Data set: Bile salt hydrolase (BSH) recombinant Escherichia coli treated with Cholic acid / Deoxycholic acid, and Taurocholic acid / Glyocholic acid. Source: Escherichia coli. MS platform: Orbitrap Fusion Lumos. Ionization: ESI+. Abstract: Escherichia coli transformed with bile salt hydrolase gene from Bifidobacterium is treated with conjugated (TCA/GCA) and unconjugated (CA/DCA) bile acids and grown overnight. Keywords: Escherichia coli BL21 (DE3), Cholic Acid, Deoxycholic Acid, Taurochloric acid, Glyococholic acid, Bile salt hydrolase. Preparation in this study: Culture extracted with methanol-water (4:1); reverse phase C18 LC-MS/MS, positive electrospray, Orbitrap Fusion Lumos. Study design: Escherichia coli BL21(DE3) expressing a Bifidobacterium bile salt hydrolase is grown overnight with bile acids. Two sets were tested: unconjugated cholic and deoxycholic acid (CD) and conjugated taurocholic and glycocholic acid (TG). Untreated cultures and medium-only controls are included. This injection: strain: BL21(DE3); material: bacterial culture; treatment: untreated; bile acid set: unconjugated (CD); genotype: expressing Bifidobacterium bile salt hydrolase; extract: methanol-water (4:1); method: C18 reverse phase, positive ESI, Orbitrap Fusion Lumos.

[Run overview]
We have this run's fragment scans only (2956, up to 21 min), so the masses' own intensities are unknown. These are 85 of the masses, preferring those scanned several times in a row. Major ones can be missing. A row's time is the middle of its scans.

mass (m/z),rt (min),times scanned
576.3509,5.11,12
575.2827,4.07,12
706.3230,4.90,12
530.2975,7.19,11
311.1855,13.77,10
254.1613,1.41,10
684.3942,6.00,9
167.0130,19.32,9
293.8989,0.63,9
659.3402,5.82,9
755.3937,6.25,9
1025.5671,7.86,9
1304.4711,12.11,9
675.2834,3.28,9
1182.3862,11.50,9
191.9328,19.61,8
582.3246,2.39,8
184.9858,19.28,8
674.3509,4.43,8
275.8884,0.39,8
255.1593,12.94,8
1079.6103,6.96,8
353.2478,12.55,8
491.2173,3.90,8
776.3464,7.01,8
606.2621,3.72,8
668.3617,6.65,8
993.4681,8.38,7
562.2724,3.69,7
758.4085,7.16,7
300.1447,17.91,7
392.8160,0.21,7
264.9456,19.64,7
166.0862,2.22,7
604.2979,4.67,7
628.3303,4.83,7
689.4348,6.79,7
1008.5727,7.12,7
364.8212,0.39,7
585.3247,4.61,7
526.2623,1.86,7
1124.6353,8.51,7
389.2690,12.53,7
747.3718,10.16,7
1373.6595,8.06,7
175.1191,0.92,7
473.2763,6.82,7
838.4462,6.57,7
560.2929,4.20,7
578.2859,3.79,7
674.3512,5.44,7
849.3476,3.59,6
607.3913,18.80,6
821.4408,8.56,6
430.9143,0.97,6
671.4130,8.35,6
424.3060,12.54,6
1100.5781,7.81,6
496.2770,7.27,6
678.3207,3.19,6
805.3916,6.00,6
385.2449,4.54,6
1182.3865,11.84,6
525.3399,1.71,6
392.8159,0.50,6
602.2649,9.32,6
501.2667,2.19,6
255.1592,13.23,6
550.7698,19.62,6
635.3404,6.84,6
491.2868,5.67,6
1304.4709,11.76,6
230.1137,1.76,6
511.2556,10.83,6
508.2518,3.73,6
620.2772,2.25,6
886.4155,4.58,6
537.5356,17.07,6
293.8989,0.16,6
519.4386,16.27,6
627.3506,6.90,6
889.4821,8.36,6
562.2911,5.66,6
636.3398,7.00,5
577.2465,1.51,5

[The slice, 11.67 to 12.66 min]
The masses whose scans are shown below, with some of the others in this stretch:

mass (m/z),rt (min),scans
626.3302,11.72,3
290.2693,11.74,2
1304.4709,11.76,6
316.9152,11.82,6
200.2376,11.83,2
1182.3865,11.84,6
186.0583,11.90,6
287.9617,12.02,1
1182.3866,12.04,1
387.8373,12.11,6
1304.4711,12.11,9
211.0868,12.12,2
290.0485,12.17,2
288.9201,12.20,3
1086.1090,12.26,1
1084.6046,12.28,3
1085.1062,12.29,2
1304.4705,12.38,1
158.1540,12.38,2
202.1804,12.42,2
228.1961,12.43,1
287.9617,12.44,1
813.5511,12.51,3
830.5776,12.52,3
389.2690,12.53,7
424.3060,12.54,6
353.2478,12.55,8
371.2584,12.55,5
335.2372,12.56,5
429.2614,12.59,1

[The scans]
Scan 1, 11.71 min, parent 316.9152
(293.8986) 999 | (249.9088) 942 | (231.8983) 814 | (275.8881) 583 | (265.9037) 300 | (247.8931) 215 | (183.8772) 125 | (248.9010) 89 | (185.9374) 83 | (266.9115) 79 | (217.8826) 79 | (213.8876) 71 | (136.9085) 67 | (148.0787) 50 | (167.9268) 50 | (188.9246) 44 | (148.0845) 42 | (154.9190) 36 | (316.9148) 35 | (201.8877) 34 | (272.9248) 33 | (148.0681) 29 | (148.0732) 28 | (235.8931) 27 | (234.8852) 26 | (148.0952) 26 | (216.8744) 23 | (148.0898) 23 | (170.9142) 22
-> Reads as inorganic or metal-containing ion. Estimated probability 0.80.

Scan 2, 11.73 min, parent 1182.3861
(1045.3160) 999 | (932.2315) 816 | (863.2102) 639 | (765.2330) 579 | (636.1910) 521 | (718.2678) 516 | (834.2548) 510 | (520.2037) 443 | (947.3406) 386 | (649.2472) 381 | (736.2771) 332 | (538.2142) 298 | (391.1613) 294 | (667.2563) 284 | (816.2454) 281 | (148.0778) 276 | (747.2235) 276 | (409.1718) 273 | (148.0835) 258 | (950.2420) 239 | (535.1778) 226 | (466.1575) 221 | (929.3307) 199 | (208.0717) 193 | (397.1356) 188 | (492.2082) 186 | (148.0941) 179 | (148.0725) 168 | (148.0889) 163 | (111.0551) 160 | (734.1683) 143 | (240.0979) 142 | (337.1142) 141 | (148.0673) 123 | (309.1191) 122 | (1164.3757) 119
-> Mass differences fit H2O to 1164.3757. Fragments with one fitting formula: 111.0551 C5H7N2O+. No confident formula. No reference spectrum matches.

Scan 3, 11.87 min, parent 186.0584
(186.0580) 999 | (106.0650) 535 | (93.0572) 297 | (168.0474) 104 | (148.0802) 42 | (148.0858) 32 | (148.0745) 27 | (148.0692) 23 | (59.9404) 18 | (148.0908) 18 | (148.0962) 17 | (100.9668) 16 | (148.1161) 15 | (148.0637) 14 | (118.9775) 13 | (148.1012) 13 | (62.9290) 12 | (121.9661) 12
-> Mass differences fit H2O to 168.0474. Likely formula C8H11NO2S ([M+H]+, ion C8H12NO2S+). Estimated probability 0.80. Likely class: Pyridines and derivatives.

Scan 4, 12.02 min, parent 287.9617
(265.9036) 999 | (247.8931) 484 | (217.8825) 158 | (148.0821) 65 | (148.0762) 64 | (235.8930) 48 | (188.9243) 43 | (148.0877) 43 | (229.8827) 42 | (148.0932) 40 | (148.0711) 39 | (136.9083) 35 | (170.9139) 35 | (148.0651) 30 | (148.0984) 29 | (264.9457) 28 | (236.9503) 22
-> Reads as inorganic or metal-containing ion. Estimated probability 0.80.

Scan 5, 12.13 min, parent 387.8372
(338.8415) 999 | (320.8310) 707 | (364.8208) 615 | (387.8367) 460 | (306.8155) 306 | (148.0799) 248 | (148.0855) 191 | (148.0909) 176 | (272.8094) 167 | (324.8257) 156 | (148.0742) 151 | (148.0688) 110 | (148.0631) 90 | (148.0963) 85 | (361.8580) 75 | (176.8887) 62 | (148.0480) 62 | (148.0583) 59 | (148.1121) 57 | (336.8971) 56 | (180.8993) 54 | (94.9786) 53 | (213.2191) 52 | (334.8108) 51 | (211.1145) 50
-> Reads as inorganic or metal-containing ion. Estimated probability 0.80.

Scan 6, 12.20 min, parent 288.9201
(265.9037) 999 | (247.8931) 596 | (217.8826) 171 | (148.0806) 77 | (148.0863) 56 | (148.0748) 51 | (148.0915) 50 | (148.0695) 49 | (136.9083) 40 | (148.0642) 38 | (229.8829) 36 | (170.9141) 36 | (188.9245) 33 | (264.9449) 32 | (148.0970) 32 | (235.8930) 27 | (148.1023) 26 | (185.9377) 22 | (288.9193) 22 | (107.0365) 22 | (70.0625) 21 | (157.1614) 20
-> Reads as inorganic or metal-containing ion. Estimated probability 0.80.

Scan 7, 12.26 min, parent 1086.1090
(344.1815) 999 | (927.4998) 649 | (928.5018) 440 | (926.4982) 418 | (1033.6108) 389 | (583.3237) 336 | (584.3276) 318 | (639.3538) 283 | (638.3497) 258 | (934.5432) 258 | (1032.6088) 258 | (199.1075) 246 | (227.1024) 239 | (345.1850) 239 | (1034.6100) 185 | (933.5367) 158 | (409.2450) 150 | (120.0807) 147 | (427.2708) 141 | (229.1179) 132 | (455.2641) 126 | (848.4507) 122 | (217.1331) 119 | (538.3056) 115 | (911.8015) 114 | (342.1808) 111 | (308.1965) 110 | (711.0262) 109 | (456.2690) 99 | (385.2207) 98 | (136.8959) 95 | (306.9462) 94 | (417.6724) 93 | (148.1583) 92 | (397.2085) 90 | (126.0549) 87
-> Fragments with one fitting formula: 126.0549 C6H8NO2+, 120.0807 C8H10N+. No confident formula. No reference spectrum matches.

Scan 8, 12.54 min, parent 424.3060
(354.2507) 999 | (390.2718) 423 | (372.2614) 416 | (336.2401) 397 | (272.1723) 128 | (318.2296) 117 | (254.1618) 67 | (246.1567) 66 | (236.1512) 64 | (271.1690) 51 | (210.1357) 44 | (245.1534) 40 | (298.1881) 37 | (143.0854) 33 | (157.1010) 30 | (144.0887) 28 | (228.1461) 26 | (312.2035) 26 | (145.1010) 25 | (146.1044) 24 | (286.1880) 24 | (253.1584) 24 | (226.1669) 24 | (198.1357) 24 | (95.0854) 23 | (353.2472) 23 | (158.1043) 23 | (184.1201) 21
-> Composition C24H42NO5+; not identified further. A better scan would help confirm this. Much of the strong signal is not assigned to this ion.

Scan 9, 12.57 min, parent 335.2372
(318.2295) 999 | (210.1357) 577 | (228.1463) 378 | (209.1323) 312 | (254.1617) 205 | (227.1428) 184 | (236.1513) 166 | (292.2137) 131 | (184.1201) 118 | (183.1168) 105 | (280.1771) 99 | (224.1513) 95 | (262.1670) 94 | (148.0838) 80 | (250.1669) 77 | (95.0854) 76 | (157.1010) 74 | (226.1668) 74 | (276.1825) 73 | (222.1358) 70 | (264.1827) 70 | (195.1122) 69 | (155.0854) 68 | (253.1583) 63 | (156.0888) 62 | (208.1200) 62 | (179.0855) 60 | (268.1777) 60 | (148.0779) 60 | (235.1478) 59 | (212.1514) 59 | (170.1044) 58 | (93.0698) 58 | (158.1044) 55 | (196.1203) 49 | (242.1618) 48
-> Best ion formula, uncertain: C24H31O+. A better scan would help confirm this. Much of the strong signal is not assigned to this ion.

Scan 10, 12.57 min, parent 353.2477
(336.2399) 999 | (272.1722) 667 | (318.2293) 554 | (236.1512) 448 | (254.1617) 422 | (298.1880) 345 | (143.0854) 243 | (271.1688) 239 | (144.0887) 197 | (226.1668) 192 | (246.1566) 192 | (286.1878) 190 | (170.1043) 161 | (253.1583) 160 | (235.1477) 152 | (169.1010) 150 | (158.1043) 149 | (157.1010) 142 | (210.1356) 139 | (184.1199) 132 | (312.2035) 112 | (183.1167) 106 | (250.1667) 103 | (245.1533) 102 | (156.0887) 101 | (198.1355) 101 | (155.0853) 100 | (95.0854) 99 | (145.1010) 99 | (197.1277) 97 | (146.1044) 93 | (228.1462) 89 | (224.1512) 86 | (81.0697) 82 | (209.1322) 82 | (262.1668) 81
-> Composition C24H33O2+; not identified further. A better scan would help confirm this. Much of the strong signal is not assigned to this ion.

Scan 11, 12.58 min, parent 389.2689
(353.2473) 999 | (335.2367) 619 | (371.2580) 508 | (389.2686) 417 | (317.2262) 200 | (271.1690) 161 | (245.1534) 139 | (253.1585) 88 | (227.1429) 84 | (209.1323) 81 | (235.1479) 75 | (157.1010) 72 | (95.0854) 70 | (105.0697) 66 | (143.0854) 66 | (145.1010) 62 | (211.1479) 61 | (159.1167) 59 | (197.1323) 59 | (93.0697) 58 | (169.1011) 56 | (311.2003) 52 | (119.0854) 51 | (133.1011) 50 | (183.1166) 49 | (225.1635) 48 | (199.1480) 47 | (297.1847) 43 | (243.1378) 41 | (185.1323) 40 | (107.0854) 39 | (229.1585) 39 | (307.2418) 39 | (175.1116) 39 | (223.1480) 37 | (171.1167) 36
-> Composition C24H37O4+; not identified further. Estimated probability 1.00. Likely class: Steroids and steroid derivatives.

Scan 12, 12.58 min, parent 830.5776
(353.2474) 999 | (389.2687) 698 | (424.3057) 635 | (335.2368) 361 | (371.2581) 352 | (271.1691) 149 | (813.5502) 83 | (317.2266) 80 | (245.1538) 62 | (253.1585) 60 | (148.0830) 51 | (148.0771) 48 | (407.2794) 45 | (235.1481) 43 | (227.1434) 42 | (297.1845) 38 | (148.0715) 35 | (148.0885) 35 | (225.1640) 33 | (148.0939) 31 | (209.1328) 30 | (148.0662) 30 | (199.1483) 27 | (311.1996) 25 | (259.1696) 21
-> Composition C48H80NO10+; not identified further. Another ion of the same compound would help confirm this. Estimated probability 0.92.

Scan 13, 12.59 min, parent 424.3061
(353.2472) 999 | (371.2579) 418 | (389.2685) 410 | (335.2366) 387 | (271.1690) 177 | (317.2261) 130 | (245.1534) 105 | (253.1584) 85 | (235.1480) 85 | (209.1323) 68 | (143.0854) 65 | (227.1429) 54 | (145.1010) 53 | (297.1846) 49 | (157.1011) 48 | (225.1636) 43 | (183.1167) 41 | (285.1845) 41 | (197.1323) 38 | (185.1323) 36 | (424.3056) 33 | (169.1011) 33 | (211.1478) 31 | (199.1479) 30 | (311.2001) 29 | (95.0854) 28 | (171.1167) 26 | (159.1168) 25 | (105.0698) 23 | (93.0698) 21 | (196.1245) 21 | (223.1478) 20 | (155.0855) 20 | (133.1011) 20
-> Mass differences fit H2O + NH3 to 389.2685. Tentatively 7-Ketodeoxycholic acid, CC(CCC(=O)O)C1CCC2C3C(=O)CC4CC(O)CCC4(C)C3CC(O)C12C (C24H38O5, [M+NH4]+). Estimated probability 0.66. Likely class: Steroids and steroid derivatives.
Structure candidates for C24H38O5 [M+NH4]+, most likely first: 66% 7-Ketodeoxycholic acid, CC(CCC(=O)O)C1CCC2C3C(=O)CC4CC(O)CCC4(C)C3CC(O)C12C; 34% not listed

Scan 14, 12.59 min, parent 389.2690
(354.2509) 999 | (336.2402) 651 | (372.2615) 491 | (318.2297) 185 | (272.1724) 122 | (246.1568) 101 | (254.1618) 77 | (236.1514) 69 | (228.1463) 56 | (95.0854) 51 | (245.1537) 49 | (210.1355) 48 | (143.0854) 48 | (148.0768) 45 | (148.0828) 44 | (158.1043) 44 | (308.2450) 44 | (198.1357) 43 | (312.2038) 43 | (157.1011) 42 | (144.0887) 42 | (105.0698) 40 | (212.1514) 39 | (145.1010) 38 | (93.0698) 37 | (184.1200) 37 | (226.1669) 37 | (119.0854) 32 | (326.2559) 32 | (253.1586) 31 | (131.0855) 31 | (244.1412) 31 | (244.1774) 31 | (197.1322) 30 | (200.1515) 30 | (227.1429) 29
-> Assigned product ions: 245.1537 C16H21O2+, 157.1011 C12H13+, 143.0854 C11H11+, 95.0854 C7H11+. Composition C24H37O4+; not identified further. Much of the strong signal is not assigned to this ion.

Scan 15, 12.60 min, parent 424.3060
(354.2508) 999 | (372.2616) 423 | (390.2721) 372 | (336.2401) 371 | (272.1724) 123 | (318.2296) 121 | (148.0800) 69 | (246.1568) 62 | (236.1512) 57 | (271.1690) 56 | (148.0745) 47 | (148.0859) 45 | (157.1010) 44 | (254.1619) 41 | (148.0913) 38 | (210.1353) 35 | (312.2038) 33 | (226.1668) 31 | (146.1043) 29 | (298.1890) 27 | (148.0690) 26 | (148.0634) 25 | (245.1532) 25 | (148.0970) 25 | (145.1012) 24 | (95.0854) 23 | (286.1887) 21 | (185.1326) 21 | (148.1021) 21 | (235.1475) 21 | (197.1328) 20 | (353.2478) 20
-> Composition C24H42NO5+; not identified further. A better scan would help confirm this. Much of the strong signal is not assigned to this ion.

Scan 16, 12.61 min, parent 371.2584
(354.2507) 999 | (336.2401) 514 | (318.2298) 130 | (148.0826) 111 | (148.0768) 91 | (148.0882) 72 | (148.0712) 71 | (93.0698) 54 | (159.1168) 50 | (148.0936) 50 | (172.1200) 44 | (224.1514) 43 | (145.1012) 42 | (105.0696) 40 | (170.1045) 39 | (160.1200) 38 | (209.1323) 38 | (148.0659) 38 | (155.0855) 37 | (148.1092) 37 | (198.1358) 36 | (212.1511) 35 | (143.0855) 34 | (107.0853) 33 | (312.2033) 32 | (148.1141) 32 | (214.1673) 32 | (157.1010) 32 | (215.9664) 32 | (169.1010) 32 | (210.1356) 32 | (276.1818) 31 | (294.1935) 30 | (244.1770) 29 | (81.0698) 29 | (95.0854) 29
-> Composition C24H35O3+; not identified further. A better scan would help confirm this. Much of the strong signal is not assigned to this ion.

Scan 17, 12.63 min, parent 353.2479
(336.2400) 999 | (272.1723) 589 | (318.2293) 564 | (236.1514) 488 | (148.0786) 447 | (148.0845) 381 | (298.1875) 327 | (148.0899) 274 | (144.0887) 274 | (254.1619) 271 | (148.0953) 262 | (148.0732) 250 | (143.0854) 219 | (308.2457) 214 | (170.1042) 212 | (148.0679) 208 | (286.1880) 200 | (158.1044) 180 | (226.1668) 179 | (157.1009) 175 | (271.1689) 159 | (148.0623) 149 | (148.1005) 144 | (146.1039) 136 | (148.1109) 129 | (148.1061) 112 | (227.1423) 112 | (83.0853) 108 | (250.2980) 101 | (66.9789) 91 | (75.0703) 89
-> Composition C24H33O2+; not identified further. A better scan would help confirm this. Much of the strong signal is not assigned to this ion.

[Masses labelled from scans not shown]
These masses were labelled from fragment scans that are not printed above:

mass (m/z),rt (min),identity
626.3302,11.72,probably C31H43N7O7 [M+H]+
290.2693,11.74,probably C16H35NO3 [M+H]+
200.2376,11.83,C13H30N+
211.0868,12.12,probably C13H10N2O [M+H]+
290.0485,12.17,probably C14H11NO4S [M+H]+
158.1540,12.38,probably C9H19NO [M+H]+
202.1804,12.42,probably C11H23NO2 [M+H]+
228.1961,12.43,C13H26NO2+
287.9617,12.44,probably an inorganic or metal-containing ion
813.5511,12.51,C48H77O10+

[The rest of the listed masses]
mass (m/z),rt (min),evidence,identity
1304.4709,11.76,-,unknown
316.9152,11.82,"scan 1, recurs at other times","probably an inorganic or metal-containing ion (perhaps background, or a peak's tail)"
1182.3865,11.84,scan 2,unknown
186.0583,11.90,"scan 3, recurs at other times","probably C8H11NO2S [M+H]+ (perhaps background, or a peak's tail)"
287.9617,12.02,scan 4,probably an inorganic or metal-containing ion
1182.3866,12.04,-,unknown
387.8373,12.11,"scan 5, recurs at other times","probably an inorganic or metal-containing ion (perhaps background, or a peak's tail)"
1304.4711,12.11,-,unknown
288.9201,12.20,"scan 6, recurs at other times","probably an inorganic or metal-containing ion (perhaps background, or a peak's tail)"
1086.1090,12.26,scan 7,unknown
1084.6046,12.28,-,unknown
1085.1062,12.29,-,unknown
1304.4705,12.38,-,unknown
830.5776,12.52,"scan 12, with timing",probably [2M+NH4]+ of the molecule that gives 424.3060 (tentatively 7-Ketodeoxycholic acid)
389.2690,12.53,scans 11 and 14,C24H37O4+
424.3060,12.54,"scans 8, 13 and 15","tentatively 7-Ketodeoxycholic acid, C24H38O5 [M+NH4]+"
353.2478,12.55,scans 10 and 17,probably C24H33O2+ (the spectrum may be mixed)
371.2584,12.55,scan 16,probably C24H35O3+ (the spectrum may be mixed)
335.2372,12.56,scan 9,tentatively C24H31O+ (the spectrum may be mixed)
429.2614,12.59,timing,probably [M+Na]+ of the molecule that gives 424.3060 (tentatively 7-Ketodeoxycholic acid)

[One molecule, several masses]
- At 12.54 min, 3 masses probably come from one molecule, tentatively 7-Ketodeoxycholic acid (C24H38O5): 424.3060 [M+NH4]+, 429.2614 [M+Na]+ and 830.5776 [2M+NH4]+.